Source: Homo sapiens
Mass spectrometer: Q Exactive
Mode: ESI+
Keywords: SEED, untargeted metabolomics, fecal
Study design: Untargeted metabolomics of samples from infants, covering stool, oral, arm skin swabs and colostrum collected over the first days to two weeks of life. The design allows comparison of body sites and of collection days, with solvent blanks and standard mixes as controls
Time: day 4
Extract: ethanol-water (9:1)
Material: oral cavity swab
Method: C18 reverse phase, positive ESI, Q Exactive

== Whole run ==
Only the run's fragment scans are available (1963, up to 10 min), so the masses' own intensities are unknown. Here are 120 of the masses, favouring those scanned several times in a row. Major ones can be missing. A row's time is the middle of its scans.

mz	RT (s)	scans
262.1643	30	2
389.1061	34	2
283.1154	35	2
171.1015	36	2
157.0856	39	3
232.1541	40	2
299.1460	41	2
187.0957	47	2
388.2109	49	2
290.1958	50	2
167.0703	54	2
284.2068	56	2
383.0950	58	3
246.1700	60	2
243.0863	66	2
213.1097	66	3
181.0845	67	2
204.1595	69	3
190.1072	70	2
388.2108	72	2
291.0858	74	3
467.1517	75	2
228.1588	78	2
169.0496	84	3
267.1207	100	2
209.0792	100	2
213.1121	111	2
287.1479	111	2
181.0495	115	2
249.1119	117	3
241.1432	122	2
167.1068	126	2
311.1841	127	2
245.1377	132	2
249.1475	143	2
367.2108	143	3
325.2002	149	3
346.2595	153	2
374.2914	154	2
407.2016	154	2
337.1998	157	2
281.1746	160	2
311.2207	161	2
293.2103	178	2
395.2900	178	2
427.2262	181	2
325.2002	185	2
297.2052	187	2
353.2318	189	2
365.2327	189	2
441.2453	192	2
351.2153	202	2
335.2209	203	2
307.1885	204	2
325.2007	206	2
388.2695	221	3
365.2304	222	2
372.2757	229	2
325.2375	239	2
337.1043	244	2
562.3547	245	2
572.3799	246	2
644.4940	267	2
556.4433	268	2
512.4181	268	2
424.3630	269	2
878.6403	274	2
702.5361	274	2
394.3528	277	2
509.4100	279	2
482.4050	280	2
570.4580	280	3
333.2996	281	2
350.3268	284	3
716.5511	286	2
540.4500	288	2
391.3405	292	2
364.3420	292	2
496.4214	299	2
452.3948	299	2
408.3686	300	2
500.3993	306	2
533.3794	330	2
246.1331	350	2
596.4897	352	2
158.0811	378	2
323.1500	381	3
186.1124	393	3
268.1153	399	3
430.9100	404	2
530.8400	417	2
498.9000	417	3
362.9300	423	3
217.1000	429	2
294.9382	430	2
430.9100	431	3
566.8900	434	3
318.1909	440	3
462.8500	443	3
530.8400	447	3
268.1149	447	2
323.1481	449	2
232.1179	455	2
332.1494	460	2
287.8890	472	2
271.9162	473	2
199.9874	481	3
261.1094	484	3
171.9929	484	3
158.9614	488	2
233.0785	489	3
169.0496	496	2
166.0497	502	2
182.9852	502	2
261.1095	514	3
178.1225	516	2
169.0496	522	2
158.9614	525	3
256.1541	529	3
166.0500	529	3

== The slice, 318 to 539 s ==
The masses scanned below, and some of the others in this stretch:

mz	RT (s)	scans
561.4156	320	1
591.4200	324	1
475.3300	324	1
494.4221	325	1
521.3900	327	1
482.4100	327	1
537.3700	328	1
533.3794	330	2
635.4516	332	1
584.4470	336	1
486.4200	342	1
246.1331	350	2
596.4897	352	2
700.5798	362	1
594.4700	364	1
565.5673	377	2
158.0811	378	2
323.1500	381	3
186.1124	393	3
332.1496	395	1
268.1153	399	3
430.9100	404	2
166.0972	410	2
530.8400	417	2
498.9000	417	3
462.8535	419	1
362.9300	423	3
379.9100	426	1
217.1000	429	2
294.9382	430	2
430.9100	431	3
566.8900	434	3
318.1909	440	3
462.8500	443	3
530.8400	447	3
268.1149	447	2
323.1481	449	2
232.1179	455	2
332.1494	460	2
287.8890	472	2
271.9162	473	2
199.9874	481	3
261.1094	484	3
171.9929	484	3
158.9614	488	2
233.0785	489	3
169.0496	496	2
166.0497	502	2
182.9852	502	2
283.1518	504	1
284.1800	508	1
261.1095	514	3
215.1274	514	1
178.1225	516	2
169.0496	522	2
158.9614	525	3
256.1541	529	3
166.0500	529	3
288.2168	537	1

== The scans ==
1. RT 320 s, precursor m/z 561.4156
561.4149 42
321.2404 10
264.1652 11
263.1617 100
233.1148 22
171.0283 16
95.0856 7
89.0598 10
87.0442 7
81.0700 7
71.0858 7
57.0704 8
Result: Low-mass fragments fit 95.0856 C7H11+, 89.0598 C4H9O2+, 87.0442 C4H7O2+, 81.0700 C6H9+, 71.0858 C5H11+, 57.0704 C4H9+.

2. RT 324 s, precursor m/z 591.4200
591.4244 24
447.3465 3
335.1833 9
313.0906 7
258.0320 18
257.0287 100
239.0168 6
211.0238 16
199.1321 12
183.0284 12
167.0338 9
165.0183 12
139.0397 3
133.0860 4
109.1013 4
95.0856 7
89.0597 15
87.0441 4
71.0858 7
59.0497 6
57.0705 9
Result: Low-mass fragments fit 95.0856 C7H11+, 89.0597 C4H9O2+, 71.0858 C5H11+, 59.0497 C3H7O+, 57.0705 C4H9+. Often a marker: 89.0597 (polyethylene glycol unit); isomers are possible.

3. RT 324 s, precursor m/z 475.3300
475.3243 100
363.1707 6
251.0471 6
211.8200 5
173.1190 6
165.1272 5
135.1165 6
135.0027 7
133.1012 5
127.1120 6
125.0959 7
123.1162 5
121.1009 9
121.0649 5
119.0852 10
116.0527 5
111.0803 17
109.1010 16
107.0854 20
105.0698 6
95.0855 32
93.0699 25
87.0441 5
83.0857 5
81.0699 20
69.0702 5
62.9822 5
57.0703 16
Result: Low-mass fragments fit 135.1165 C10H15+, 127.1120 C8H15O+, 123.1162 C9H15+, 119.0852 C9H11+, 109.1010 C8H13+, 107.0854 C8H11+, 105.0698 C8H9+, 95.0855 C7H11+, 93.0699 C7H9+, 87.0441 C4H7O2+, 83.0857 C6H11+, 81.0699 C6H9+, 69.0702 C5H9+, 57.0703 C4H9+.

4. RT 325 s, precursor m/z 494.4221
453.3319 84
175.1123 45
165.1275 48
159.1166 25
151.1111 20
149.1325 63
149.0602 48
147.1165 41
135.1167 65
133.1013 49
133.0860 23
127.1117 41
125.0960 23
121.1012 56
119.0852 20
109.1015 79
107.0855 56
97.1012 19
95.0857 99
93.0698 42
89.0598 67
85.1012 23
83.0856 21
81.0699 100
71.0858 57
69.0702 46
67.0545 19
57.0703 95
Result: Best ion formula, uncertain: C30H56NO4+. This ion alone may not settle the call. (p = 0.80).
Peak assignments: 57.0703 C4H9+; 67.0545 C5H7+; 69.0702 C5H9+; 71.0858 C5H11+; 81.0699 C6H9+; 83.0856 C6H11+; 85.1012 C6H13+; 93.0698 C7H9+; 95.0857 C7H11+; 97.1012 C7H13+; 107.0855 C8H11+; 109.1015 C8H13+; 119.0852 C9H11+; 127.1117 C8H15O+; 135.1167 C10H15+; 147.1165 C11H15+; 149.0602 C9H9O2+; 149.1325 C11H17+; 151.1111 C10H15O+; 159.1166 C12H15+; 165.1275 C11H17O+; 175.1123 C12H15O+

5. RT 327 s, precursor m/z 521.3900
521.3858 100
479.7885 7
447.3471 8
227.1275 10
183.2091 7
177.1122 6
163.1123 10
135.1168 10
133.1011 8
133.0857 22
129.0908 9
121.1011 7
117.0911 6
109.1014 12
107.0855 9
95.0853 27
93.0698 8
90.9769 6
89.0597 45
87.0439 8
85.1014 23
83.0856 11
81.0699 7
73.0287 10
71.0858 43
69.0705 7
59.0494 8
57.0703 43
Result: Low-mass fragments fit 163.1123 C11H15O+, 135.1168 C10H15+, 109.1014 C8H13+, 107.0855 C8H11+, 95.0853 C7H11+, 93.0698 C7H9+, 89.0597 C4H9O2+, 87.0439 C4H7O2+, 85.1014 C6H13+, 83.0856 C6H11+, 81.0699 C6H9+, 73.0287 C3H5O2+, 71.0858 C5H11+, 69.0705 C5H9+, 59.0494 C3H7O+, 57.0703 C4H9+. Often a marker: 89.0597 (polyethylene glycol unit); isomers are possible.

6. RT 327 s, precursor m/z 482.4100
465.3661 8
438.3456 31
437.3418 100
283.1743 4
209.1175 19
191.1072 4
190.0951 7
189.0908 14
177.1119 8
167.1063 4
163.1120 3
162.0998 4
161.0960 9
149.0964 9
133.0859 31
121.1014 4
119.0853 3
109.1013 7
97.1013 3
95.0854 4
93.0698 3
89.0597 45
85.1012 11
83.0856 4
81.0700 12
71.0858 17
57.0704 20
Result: Low-mass fragments fit 149.0964 C10H13O+, 109.1013 C8H13+, 89.0597 C4H9O2+, 85.1012 C6H13+, 81.0700 C6H9+, 71.0858 C5H11+, 57.0704 C4H9+. Often a marker: 89.0597 (polyethylene glycol unit); isomers are possible.

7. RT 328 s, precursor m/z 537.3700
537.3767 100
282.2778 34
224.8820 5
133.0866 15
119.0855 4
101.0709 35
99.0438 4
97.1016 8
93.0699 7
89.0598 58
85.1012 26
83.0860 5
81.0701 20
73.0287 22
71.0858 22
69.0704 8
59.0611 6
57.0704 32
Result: Low-mass fragments fit 119.0855 C9H11+, 101.0709 C4H9N2O+, 97.1016 C7H13+, 93.0699 C7H9+, 89.0598 C4H9O2+, 85.1012 C6H13+, 83.0860 C6H11+, 81.0701 C6H9+, 73.0287 C3H5O2+, 71.0858 C5H11+, 69.0704 C5H9+, 59.0611 C2H7N2+, 57.0704 C4H9+. Often a marker: 89.0598 (polyethylene glycol unit); isomers are possible.

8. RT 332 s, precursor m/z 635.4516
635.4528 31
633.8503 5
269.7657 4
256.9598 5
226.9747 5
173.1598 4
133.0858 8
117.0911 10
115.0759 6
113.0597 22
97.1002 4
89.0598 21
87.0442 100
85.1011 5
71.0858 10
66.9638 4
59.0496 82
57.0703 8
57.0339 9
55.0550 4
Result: Ranked ion formulas (unconfirmed): C37H63O8+, score 0.48. Low-mass fragments fit 115.0759 C6H11O2+, 89.0598 C4H9O2+, 87.0442 C4H7O2+, 71.0858 C5H11+, 59.0496 C3H7O+, 57.0703 C4H9+, 57.0339 C3H5O+. Often a marker: 89.0598 (polyethylene glycol unit); isomers are possible.

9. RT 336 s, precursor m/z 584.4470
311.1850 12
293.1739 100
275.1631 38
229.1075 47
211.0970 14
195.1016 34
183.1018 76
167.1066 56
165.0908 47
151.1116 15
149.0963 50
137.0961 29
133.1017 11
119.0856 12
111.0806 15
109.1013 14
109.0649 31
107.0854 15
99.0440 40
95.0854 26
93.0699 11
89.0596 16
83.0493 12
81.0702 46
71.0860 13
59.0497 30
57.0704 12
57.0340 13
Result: Best ion formula, uncertain: C33H62NO7+. (p = 0.58).
Peak assignments: 57.0340 C3H5O+; 57.0704 C4H9+; 59.0497 C3H7O+; 71.0860 C5H11+; 81.0702 C6H9+; 83.0493 C5H7O+; 93.0699 C7H9+; 95.0854 C7H11+; 99.0440 C5H7O2+; 107.0854 C8H11+; 109.0649 C7H9O+; 109.1013 C8H13+; 111.0806 C7H11O+; 119.0856 C9H11+; 137.0961 C9H13O+; 149.0963 C10H13O+; 151.1116 C10H15O+; 165.0908 C10H13O2+; 167.1066 C10H15O2+; 183.1018 C10H15O3+; 195.1016 C11H15O3+; 211.0970 C11H15O4+; 229.1075 C11H17O5+; 275.1631 C17H23O3+; 293.1739 C17H25O4+; 311.1850 C17H27O5+

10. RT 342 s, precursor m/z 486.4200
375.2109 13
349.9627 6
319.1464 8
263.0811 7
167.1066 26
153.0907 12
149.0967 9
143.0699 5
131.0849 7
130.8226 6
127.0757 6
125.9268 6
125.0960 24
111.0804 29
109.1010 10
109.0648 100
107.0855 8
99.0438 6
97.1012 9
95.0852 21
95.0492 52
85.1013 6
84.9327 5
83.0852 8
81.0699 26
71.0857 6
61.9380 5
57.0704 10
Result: Low-mass fragments fit 149.0967 C10H13O+, 131.0849 C10H11+, 127.0757 C7H11O2+, 109.1010 C8H13+, 107.0855 C8H11+, 97.1012 C7H13+, 95.0852 C7H11+, 85.1013 C6H13+, 83.0852 C6H11+, 81.0699 C6H9+, 71.0857 C5H11+, 57.0704 C4H9+.

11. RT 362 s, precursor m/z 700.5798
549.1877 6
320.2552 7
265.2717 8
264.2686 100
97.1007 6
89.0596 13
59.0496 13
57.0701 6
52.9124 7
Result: Low-mass fragments fit 97.1007 C7H13+, 89.0596 C4H9O2+, 59.0496 C3H7O+, 57.0701 C4H9+.

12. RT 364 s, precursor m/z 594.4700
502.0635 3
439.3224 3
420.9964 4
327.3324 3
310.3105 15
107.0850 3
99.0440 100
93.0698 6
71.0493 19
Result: Ranked ion formulas (unconfirmed): C35H64NO6+, score 0.20. Low-mass fragments fit 93.0698 C7H9+.

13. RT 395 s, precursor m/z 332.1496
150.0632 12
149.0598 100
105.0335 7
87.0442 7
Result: [M+NH4]+ of C18H18O5; probably Diethylene glycol dibenzoate, O=C(OCCOCCOC(=O)c1ccccc1)c1ccccc1 or a near isomer. (p = 0.89). Class: Benzene and substituted derivatives.
Peak assignments: 87.0442 C4H7O2+; 105.0335 C7H5O+; 149.0598 C9H9O2+
Ranked candidates for C18H18O5 [M+NH4]+: Diethylene glycol dibenzoate, O=C(OCCOCCOC(=O)c1ccccc1)c1ccccc1 0.49; other 0.51

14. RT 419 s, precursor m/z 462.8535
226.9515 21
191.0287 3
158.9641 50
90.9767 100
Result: Likely salt cluster ion: C4H8O10Cl2Na6K+. (p = 0.87)

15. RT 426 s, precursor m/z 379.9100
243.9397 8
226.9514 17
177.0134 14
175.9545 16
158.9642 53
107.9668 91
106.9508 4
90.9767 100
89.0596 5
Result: Reads as inorganic or metal-containing ion. (p = 0.80)

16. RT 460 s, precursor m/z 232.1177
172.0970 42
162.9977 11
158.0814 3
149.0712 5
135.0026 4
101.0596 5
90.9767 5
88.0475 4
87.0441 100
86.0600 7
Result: Tentatively 2-[acetyl(2-acetyloxyethyl)amino]ethyl acetate, CC(=O)OCCN(CCOC(C)=O)C(C)=O or a related isomer (C10H17NO5, [M+H]+). (p = 0.50). Class: Carboxylic acids and derivatives.
Peak assignments: 86.0600 C4H8NO+; 87.0441 C4H7O2+; 101.0596 C5H9O2+; 172.0970 C8H14NO3+
Ranked candidates for C10H17NO5 [M+H]+: 2-[acetyl(2-acetyloxyethyl)amino]ethyl acetate, CC(=O)OCCN(CCOC(C)=O)C(C)=O 0.40; other 0.60

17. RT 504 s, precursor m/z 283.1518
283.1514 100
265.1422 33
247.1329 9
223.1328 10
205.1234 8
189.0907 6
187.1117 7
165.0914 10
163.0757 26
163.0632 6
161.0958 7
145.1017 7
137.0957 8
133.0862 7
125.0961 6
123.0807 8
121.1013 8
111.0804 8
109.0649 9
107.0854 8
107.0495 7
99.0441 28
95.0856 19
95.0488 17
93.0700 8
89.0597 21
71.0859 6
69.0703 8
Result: Ranked ion formulas (unconfirmed): C13H24NaO5+, score 0.41. Precursor loses H2O to 265.1422. Low-mass fragments fit 145.1017 C11H13+, 107.0854 C8H11+, 95.0856 C7H11+, 93.0700 C7H9+, 89.0597 C4H9O2+, 71.0859 C5H11+, 69.0703 C5H9+. Often a marker: 89.0597 (polyethylene glycol unit); isomers are possible.

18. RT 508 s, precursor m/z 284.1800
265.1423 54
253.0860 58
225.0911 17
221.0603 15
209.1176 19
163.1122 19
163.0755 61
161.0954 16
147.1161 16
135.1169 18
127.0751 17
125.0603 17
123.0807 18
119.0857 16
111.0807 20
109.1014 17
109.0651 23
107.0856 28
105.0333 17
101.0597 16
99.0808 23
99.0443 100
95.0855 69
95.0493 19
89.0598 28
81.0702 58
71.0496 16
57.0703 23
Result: Low-mass fragments fit 163.1122 C11H15O+, 147.1161 C11H15+, 135.1169 C10H15+, 119.0857 C9H11+, 109.1014 C8H13+, 109.0651 C7H9O+, 107.0856 C8H11+, 99.0808 C6H11O+, 95.0855 C7H11+, 89.0598 C4H9O2+, 81.0702 C6H9+, 71.0496 C4H7O+, 57.0703 C4H9+. Often a marker: 89.0598 (polyethylene glycol unit); isomers are possible.

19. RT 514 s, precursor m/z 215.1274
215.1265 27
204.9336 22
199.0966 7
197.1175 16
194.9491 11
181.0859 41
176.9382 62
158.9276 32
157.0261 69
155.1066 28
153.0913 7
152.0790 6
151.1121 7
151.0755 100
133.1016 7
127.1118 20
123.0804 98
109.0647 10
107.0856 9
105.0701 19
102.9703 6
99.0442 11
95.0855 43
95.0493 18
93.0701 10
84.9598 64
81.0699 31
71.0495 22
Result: Best ion formula, uncertain: C11H19O4+. This ion alone may not settle the call. (p = 0.89).
Peak assignments: 71.0495 C4H7O+; 81.0699 C6H9+; 93.0701 C7H9+; 95.0493 C6H7O+; 95.0855 C7H11+; 99.0442 C5H7O2+; 105.0701 C8H9+; 107.0856 C8H11+; 109.0647 C7H9O+; 127.1118 C8H15O+; 151.0755 C9H11O2+; 151.1121 C10H15O+; 153.0913 C9H13O2+; 155.1066 C9H15O2+; 181.0859 C10H13O3+; 197.1175 C11H17O3+; 199.0966 C10H15O4+; 215.1265 C11H19O4+ precursor

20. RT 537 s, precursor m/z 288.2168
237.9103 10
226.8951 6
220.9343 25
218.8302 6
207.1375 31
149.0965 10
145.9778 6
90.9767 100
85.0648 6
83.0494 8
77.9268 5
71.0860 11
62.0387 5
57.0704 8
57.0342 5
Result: Reads as inorganic or metal-containing ion. (p = 0.80)

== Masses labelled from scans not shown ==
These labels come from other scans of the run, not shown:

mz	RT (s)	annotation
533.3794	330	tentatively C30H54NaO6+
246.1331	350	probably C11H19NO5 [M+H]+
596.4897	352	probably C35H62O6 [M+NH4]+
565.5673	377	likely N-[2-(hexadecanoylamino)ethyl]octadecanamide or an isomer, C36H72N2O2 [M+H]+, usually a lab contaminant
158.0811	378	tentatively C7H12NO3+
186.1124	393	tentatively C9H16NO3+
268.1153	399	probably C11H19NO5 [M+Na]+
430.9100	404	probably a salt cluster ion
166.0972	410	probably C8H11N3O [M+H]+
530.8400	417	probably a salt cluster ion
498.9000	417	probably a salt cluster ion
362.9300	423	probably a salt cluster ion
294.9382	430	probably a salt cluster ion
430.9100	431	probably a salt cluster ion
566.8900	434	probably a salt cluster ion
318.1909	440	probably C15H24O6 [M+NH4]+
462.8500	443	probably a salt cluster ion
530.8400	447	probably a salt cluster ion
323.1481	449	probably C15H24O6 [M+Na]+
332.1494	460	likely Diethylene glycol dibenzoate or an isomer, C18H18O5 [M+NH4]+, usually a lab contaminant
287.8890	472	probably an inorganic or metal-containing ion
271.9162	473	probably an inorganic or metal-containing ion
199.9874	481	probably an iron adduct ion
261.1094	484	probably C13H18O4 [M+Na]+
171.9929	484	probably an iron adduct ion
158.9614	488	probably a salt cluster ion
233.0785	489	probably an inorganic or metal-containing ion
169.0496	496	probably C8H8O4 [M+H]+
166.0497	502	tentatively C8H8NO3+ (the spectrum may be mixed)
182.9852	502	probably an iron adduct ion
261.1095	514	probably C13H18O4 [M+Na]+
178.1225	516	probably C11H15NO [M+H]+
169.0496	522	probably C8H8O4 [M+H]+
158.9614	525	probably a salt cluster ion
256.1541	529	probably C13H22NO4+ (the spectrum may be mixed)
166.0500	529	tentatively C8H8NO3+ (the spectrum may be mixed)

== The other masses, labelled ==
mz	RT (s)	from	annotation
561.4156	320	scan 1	unknown
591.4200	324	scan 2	unknown
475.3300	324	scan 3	unknown
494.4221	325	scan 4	tentatively C30H56NO4+
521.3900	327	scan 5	unknown
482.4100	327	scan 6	unknown
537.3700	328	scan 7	unknown
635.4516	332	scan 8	unknown
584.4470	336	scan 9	tentatively C33H62NO7+
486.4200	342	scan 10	unknown
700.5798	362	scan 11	unknown
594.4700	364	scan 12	unknown
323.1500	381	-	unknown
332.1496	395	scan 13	likely Diethylene glycol dibenzoate or an isomer, C18H18O5 [M+NH4]+, usually a lab contaminant
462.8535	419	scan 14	probably a salt cluster ion
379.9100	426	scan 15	probably an inorganic or metal-containing ion
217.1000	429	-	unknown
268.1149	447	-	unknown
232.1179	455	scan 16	tentatively 2-[acetyl(2-acetyloxyethyl)amino]ethyl acetate or an isomer, C10H17NO5 [M+H]+, usually a lab contaminant
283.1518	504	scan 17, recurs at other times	unknown (perhaps background, or a peak's tail)
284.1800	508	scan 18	unknown
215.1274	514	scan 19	tentatively C11H19O4+
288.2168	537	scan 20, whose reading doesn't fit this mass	unknown